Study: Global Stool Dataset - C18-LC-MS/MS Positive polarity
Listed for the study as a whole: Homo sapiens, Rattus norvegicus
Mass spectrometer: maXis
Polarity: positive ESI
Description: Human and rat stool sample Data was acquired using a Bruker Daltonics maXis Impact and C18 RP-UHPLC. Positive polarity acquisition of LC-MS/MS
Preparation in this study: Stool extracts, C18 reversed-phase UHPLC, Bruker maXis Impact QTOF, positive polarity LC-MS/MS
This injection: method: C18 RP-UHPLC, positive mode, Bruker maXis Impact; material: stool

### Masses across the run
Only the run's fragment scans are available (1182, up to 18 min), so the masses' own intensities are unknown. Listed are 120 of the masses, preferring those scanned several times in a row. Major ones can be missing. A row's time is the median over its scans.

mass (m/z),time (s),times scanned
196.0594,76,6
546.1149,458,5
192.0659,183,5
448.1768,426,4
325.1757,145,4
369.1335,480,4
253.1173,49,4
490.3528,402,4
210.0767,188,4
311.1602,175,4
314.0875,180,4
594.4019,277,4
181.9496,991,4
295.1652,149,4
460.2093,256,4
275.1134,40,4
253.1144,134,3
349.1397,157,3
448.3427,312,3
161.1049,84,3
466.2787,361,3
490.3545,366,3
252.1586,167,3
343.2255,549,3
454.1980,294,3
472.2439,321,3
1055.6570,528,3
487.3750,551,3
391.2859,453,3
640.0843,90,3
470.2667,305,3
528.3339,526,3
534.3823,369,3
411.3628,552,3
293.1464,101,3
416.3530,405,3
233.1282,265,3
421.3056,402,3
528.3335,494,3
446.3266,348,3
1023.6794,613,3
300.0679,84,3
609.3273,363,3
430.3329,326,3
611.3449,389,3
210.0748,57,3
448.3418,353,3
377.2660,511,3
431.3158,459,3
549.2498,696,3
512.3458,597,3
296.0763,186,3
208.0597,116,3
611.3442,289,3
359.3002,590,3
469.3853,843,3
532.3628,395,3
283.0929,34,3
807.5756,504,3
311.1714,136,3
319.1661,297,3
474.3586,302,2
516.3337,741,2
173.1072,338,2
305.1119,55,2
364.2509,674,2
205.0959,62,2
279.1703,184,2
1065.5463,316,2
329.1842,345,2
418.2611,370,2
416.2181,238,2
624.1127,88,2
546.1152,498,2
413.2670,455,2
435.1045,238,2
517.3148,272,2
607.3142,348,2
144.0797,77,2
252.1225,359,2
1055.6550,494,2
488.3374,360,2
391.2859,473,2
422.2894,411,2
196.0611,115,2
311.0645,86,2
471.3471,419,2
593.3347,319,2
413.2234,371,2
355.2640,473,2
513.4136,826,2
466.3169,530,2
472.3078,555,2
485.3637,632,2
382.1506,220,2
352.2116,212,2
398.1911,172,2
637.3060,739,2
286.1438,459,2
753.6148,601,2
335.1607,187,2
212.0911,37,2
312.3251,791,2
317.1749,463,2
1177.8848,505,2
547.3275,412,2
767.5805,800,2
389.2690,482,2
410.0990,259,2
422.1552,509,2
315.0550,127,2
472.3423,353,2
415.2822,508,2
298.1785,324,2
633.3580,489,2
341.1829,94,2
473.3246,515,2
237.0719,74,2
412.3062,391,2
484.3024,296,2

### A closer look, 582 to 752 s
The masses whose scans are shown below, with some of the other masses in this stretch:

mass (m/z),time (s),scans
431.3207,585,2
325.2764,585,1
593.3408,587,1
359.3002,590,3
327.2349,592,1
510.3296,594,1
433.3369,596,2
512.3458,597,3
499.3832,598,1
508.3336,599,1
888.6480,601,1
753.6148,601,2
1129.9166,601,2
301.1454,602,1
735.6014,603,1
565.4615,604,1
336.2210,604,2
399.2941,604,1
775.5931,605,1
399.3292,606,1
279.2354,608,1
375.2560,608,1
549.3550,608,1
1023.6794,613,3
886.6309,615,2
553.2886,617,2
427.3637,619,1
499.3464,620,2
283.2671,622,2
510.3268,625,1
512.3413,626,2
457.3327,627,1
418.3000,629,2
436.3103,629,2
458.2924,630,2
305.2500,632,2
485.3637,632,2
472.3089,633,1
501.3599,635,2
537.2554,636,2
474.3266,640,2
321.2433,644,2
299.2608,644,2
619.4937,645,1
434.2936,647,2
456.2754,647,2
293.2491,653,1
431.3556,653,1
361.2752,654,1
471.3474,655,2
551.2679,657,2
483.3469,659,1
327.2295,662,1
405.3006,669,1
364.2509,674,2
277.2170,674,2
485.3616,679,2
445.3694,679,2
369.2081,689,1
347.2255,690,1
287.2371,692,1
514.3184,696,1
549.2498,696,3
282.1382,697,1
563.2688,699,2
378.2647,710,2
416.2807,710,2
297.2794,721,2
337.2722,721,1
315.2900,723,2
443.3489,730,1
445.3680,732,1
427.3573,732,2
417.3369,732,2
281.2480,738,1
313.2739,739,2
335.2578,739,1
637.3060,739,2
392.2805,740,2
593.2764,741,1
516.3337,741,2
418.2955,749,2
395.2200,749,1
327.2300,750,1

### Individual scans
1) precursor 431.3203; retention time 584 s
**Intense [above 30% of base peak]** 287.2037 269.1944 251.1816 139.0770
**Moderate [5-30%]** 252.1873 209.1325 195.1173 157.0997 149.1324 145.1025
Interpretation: Small ions: 149.1324 C11H17+.

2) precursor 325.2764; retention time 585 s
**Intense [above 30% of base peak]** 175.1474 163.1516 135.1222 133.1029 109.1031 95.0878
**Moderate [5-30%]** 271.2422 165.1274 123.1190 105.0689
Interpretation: Tentative composition C20H37O3+. This scan alone may not settle the call. Some main peaks are unassigned, so the spectrum may be mixed.

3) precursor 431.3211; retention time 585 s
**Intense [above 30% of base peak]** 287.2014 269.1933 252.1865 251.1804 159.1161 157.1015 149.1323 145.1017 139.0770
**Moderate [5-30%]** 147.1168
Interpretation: Small ions: 159.1161 C12H15+, 157.1015 C12H13+, 149.1323 C11H17+, 147.1168 C11H15+, 145.1017 C11H13+.

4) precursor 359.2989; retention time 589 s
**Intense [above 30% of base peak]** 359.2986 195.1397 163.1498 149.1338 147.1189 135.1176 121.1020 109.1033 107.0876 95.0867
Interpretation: Small ions: 135.1176 C10H15+, 121.1020 C9H13+.

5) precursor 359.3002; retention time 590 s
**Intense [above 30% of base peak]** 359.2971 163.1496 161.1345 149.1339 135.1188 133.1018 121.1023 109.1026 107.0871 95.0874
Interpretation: Small ions: 133.1018 C10H13+.

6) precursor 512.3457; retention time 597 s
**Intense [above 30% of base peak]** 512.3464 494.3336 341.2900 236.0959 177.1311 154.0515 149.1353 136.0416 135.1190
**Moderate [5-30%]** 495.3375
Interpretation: Neutral losses: H2O to 494.3336.

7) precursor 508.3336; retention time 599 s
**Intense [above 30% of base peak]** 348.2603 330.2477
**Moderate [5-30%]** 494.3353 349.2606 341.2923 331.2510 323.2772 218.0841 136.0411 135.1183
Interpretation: Unknown.

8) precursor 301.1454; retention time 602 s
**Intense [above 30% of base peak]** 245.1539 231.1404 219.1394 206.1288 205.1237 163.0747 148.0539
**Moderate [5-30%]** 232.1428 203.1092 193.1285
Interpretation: Tentative composition C18H21O4+. This scan alone may not settle the call.

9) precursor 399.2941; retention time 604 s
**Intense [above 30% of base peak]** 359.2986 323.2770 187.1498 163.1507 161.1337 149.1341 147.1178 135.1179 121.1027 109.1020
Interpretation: Small ions: 135.1179 C10H15+, 109.1020 C8H13+.

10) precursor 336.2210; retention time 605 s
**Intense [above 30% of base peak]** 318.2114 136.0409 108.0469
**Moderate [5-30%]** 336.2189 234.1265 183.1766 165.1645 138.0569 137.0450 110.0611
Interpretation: Neutral losses: H2O to 318.2114. Small ions: 165.1645 C12H21+, 110.0611 C6H8NO+.

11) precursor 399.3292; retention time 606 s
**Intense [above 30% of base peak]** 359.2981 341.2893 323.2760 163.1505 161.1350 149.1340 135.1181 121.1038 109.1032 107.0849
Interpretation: Tentative composition C27H43O2+. This scan alone may not settle the call. Some main peaks are unassigned, so the spectrum may be mixed.

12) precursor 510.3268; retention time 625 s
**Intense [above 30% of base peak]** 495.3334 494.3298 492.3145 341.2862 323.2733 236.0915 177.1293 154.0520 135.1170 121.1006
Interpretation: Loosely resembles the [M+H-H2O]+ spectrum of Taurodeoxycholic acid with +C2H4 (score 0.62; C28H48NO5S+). Neutral losses: H2O to 492.3145. Small ions: 135.1170 C10H15+, 121.1006 C9H13+.

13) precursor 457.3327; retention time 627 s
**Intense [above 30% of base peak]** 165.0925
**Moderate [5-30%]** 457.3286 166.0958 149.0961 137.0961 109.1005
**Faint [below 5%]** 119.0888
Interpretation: Tentative composition C29H45O4+.

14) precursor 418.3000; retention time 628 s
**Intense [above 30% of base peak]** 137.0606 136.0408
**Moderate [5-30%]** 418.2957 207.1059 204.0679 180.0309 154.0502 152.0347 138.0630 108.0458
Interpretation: Small ions: 137.0606 C8H9O2+.

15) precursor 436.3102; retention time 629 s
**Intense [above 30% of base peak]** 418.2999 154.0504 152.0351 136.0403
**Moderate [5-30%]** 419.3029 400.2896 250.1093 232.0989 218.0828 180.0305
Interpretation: Tentative formulas, best first: C22H46NO5S+, score 0.25. Neutral losses: H2O to 418.2999, 2 H2O to 400.2896.

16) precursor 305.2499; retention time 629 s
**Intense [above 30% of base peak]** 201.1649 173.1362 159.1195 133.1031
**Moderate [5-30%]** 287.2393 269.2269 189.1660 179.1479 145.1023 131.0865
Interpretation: The ion is C20H33O2+. This scan alone may not settle the call.

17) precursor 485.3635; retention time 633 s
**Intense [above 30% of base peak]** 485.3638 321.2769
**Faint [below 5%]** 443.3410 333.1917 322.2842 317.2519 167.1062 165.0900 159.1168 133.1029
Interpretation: Tentative composition C31H49O4+. This scan alone may not settle the call. Confidence 0.70.
Peak formulas, by exact mass: 159.1168 C12H15+; 165.0900 C10H13O2+; 167.1062 C10H15O2+; 321.2769 C21H37O2+ (C10H12O2 lost); 485.3638 C31H49O4+ (precursor)

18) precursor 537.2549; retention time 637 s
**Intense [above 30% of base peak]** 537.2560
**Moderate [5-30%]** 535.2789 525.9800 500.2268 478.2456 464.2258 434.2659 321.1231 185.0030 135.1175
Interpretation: Small ions: 135.1175 C10H15+.

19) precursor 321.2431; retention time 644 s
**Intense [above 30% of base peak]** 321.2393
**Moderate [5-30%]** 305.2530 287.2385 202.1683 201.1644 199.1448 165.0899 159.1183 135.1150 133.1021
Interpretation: The ion is C20H33O3+.

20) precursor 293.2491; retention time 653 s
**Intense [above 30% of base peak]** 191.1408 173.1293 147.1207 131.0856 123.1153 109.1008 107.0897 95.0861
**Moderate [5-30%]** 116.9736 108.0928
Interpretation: Tentative composition C19H33O2+. Some main peaks are unassigned, so the spectrum may be mixed.

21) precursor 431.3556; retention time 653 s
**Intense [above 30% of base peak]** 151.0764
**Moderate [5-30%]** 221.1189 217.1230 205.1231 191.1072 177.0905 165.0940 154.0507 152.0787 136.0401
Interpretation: Tentative composition C28H47O3+. This scan alone may not settle the call.

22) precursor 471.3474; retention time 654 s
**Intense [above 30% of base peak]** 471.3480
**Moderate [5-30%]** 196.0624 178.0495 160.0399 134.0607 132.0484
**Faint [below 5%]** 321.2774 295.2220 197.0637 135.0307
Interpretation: Tentative composition C30H47O4+. This scan alone may not settle the call.

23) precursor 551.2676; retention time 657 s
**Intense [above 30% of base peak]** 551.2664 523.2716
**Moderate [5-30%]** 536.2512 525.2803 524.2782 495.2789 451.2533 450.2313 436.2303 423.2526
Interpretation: Neutral losses: CO to 523.2716.

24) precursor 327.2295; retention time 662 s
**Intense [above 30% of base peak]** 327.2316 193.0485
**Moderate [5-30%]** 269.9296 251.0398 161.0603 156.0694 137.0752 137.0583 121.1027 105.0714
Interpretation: Tentative composition C20H32NaO2+. This scan alone may not settle the call.

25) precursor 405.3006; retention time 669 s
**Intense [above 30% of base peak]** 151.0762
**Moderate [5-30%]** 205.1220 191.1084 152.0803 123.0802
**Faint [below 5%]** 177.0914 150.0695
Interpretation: Tentative composition C25H41O4+. This scan alone may not settle the call. Confidence 0.82.
Candidates for C25H40O4 [M+H]+, with the chance of each: 15% 11'-Carboxy-gamma-chromanol, Cc1c(O)cc2c(c1C)OC(C)(CCCC(C)CCCC(C)CCC(=O)O)CC2; 85% none of these
Peak formulas, by exact mass: 123.0802 C8H11O+; 151.0762 C9H11O2+; 177.0914 C11H13O2+; 205.1220 C13H17O2+

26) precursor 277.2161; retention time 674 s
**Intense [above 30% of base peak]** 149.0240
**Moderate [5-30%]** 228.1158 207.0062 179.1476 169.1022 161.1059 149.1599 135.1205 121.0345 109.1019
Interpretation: Tentative composition C18H29O2+. Some main peaks are unassigned, so the spectrum may be mixed.

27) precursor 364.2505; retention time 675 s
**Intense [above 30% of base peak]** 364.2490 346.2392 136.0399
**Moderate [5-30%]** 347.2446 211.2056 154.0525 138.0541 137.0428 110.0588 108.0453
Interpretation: Tentative composition C21H34NO4+. This scan alone may not settle the call. Confidence 0.81.
Peak formulas, by exact mass: 108.0453 C6H6NO+; 110.0588 C6H8NO+; 136.0399 C7H6NO2+; 138.0541 C7H8NO2+; 211.2056 C14H27O+ (C7H7NO3 lost); 346.2392 C21H32NO3+ (H2O lost); 364.2490 C21H34NO4+ (precursor)

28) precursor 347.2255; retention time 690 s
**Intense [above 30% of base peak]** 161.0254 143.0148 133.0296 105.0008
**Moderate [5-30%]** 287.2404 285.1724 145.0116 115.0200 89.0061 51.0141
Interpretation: Tentative composition C18H35O4S+. Confidence 0.57.
Candidates for C18H34O4S [M+H]+, with the chance of each: 8% CCC(CC)COC(=O)CCSCCC(=O)OCC(CC)CC; 4% hexyl 3-(3-hexoxy-3-oxopropyl)sulfanylpropanoate, CCCCCCOC(=O)CCSCCC(=O)OCCCCCC; 3% 3-(3-dodecoxy-3-oxopropyl)sulfanylpropanoic acid, CCCCCCCCCCCCOC(=O)CCSCCC(=O)O; 3% 3-[3-(10-methylundecoxy)-3-oxopropyl]sulfanylpropanoic acid, CC(C)CCCCCCCCCOC(=O)CCSCCC(=O)O; 82% none of these
Peak formulas, by exact mass: 89.0061 C3H5OS+; 105.0008 C3H5O2S+; 115.0200 C5H7OS+; 143.0148 C6H7O2S+; 161.0254 C6H9O3S+ (C12H26O lost)

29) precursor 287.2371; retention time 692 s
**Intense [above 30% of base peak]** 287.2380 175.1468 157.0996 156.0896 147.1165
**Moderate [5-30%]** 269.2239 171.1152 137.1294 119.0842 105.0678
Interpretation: The ion is C20H31O+.

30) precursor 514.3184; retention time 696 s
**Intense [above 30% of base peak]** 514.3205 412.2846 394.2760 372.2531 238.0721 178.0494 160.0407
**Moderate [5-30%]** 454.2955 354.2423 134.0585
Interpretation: Neutral losses: C2H4O2 to 454.2955.

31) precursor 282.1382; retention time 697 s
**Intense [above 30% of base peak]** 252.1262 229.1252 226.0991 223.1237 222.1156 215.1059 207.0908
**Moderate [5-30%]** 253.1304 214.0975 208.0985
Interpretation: Neutral losses: CH2O to 252.1262, C2H4O2 to 222.1156.

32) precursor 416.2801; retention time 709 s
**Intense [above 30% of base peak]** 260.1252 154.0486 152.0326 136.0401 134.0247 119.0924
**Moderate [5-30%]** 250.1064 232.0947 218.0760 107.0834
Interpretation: The ion is C25H38NO4+. This scan alone may not settle the call. Some main peaks are unassigned, so the spectrum may be mixed.

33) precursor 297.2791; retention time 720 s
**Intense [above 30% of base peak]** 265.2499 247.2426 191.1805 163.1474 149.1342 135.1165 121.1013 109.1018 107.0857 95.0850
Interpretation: A weak lead: FA 18:1 methyl ester, C19H36O2, [M+H]+. Confidence 0.56.
Peak formulas, by exact mass: 95.0850 C7H11+; 107.0857 C8H11+; 109.1018 C8H13+ (C11H24O2 lost); 121.1013 C9H13+; 135.1165 C10H15+; 163.1474 C12H19+; 247.2426 C18H31+; 265.2499 C18H33O+ (CH4O lost)

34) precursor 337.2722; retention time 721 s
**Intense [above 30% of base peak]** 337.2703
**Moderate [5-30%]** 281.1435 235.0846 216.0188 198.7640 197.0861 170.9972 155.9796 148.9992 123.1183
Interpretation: The ion is C19H38NaO3+. This ion alone may not settle the call. Some main peaks are unassigned, so the spectrum may be mixed.

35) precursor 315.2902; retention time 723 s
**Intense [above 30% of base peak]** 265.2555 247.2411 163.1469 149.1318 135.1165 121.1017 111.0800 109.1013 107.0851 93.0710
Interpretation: Likely formula C19H38O3 ([M+H]+, ion C19H39O3+). Confidence 0.97. Class: Fatty Acyls.
Peak formulas, by exact mass: 93.0710 C7H9+; 107.0851 C8H11+; 109.1013 C8H13+; 111.0800 C7H11O+; 121.1017 C9H13+; 135.1165 C10H15+; 149.1318 C11H17+; 163.1469 C12H19+; 247.2411 C18H31+

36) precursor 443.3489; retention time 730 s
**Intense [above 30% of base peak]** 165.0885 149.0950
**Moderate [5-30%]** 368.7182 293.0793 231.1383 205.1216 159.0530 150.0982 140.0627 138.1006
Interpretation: Tentative composition C29H47O3+. This scan alone may not settle the call. Confidence 0.82.
Candidates for C29H46O3 [M+H]+, with the chance of each: 33% 7-Oxocholesteryl acetate, CC(=O)OC1CCC2(C)C(=CC(=O)C3C2CCC2(C)C(C(C)CCCC(C)C)CCC32)C1; 3% CCCCCCCCC1CCC2C3C(=O)C=C4CC(OC(C)=O)CCC4(C)C3CCC12C; 64% none of these
Peak formulas, by exact mass: 149.0950 C10H13O+; 205.1216 C13H17O2+; 231.1383 C15H19O2+

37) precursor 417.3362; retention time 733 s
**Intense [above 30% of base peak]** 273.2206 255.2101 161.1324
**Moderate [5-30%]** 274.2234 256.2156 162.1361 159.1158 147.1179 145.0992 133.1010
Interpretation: The ion is C27H45O3+. This scan alone may not settle the call. Confidence 0.97.
Candidates for C27H44O3 [M+H]+, with the chance of each: 11% Tigogenin, CC1CCC2(OC1)OC1CC3C4CCC5CC(O)CCC5(C)C4CCC3(C)C1C2C; 8% CC1CCC2(OC1)OC1CC3C4CCC5CCC(O)CC5(C)C4CCC3(C)C1C2C; 6% CC1CCC2(OC1)OC1CC3C4CCC5CCCCC5(C)C4CC(O)C3(C)C1C2C; 4% CC1COC(C2OC3CC4C5CCC6CC(O)CCC6(C)C5CCC4(C)C3C2C)C1; 71% none of these
Peak formulas, by exact mass: 133.1010 C10H13+; 159.1158 C12H15+; 161.1324 C12H17+; 255.2101 C19H27+ (C8H18O3 lost); 273.2206 C19H29O+ (C8H16O2 lost)

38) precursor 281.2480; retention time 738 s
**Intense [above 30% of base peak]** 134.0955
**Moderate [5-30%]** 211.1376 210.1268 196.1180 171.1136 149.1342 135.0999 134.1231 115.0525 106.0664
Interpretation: Unknown.

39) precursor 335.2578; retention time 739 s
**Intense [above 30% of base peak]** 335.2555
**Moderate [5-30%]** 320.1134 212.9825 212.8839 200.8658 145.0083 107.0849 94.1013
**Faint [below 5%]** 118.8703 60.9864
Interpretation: The ion is C19H36NaO3+. This ion alone may not settle the call.

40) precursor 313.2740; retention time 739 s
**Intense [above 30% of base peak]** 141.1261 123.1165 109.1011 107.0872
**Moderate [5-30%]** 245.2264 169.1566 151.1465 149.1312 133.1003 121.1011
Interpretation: Likely formula C19H36O3 ([M+H]+, ion C19H37O3+). Confidence 0.91. Class: Fatty Acyls.
Peak formulas, by exact mass: 109.1011 C8H13+; 121.1011 C9H13+; 123.1165 C9H15+ (C10H22O3 lost); 133.1003 C10H13+; 141.1261 C9H17O+ (C10H20O2 lost); 149.1312 C11H17+; 151.1465 C11H19+ (C8H18O3 lost); 245.2264 C18H29+

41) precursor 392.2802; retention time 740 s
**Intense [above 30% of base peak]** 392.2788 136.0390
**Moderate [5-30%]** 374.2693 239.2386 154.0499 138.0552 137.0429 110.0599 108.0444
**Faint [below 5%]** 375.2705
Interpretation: [M+H]+ of C23H37NO4; probably 5-(hexadecanoylamino)-2-hydroxybenzoic acid, CCCCCCCCCCCCCCCC(=O)Nc1ccc(O)c(C(=O)O)c1 or a near isomer. Confidence 0.74. Class: Benzene and substituted derivatives.
Peak formulas, by exact mass: 108.0444 C6H6NO+; 110.0599 C6H8NO+; 136.0390 C7H6NO2+; 138.0552 C7H8NO2+; 154.0499 C7H8NO3+; 374.2693 C23H36NO3+ (H2O lost); 392.2788 C23H38NO4+ (precursor)

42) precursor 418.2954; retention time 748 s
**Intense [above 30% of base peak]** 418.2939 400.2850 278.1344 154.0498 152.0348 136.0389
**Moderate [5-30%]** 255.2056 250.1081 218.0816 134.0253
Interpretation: Tentative composition C25H40NO4+. Confidence 0.87.
Peak formulas, by exact mass: 136.0389 C7H6NO2+; 152.0348 C7H6NO3+; 154.0498 C7H8NO3+; 218.0816 C12H12NO3+; 250.1081 C13H16NO4+ (C12H24 lost); 400.2850 C25H38NO3+ (H2O lost); 418.2939 C25H40NO4+ (precursor)

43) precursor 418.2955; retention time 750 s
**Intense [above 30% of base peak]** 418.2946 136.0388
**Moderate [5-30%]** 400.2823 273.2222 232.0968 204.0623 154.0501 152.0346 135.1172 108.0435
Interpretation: Tentative composition C25H40NO4+. Confidence 0.86.
Peak formulas, by exact mass: 108.0435 C6H6NO+; 135.1172 C10H15+; 136.0388 C7H6NO2+; 152.0346 C7H6NO3+; 154.0501 C7H8NO3+; 232.0968 C13H14NO3+ (C12H26O lost); 273.2222 C19H29O+ (C6H11NO3 lost); 400.2823 C25H38NO3+ (H2O lost); 418.2946 C25H40NO4+ (precursor)

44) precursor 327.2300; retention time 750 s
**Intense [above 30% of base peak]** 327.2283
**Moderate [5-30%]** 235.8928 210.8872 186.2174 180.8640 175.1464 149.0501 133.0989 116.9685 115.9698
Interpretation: Tentative composition C20H32NaO2+. This scan alone may not settle the call. Some main peaks are unassigned, so the spectrum may be mixed.

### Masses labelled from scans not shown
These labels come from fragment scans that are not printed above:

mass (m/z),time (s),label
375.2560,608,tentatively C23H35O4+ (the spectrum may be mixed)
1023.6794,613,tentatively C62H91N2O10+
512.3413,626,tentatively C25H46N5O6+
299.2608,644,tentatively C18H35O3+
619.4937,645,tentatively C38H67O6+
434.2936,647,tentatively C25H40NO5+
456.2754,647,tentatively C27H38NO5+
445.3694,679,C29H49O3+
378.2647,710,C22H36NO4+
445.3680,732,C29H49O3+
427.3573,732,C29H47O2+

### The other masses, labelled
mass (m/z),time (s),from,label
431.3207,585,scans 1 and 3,not assigned
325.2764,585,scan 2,tentatively C20H37O3+ (the spectrum may be mixed)
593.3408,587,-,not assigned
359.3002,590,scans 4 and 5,not assigned
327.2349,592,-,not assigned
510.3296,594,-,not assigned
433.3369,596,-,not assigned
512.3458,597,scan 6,not assigned
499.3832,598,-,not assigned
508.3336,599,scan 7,not assigned
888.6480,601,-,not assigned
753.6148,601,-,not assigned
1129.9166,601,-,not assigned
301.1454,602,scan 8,tentatively C18H21O4+
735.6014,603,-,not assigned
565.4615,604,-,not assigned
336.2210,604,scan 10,not assigned
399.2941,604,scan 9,not assigned
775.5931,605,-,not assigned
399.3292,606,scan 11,tentatively C27H43O2+ (the spectrum may be mixed)
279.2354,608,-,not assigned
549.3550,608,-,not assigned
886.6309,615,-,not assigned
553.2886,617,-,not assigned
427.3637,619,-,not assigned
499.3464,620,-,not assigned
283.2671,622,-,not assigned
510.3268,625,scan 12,not assigned
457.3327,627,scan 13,tentatively C29H45O4+
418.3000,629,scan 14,not assigned
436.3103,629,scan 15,not assigned
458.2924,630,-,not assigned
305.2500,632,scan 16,probably C20H33O2+
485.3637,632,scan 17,tentatively C31H49O4+
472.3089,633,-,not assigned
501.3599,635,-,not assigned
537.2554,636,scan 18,not assigned
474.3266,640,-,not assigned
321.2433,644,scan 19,probably C20H33O3+
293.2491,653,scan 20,tentatively C19H33O2+ (the spectrum may be mixed)
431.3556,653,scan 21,tentatively C28H47O3+
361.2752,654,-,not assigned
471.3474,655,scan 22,tentatively C30H47O4+
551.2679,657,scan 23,not assigned
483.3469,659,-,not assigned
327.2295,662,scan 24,tentatively C20H32NaO2+
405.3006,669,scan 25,tentatively C25H41O4+
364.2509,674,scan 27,tentatively C21H34NO4+
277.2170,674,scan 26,tentatively C18H29O2+ (the spectrum may be mixed)
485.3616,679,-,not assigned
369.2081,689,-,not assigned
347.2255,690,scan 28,tentatively C18H35O4S+
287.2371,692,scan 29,probably C20H31O+
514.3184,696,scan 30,not assigned
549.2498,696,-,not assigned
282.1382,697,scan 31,not assigned
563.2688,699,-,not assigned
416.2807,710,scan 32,probably C25H38NO4+ (the spectrum may be mixed)
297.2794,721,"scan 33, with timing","tentatively FA 18:1 methyl ester, C19H36O2 [M+H]+, though it may just be [M+H-H2O]+ of the molecule that gives 315.2900 (C19H38O3)"
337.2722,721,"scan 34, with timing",probably [M+Na]+ of the molecule that gives 315.2900 (C19H38O3)
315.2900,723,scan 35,probably C19H38O3 [M+H]+
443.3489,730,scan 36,tentatively C29H47O3+
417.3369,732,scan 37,probably C27H45O3+
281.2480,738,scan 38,not assigned
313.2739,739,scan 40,probably C19H36O3 [M+H]+
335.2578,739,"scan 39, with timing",probably [M+Na]+ of the molecule that gives 313.2739 (C19H36O3)
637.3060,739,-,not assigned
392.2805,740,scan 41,"likely 5-(hexadecanoylamino)-2-hydroxybenzoic acid or an isomer, C23H37NO4 [M+H]+"
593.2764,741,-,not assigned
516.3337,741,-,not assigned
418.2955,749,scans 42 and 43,tentatively C25H40NO4+
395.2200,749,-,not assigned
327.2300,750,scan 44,tentatively C20H32NaO2+ (the spectrum may be mixed)

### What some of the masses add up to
- At 723 s, 2 masses probably come from one molecule, C19H38O3: 315.2900 [M+H]+ and 337.2722 [M+Na]+.
- At 739 s, 2 masses probably come from one molecule, C19H36O3: 313.2739 [M+H]+ and 335.2578 [M+Na]+.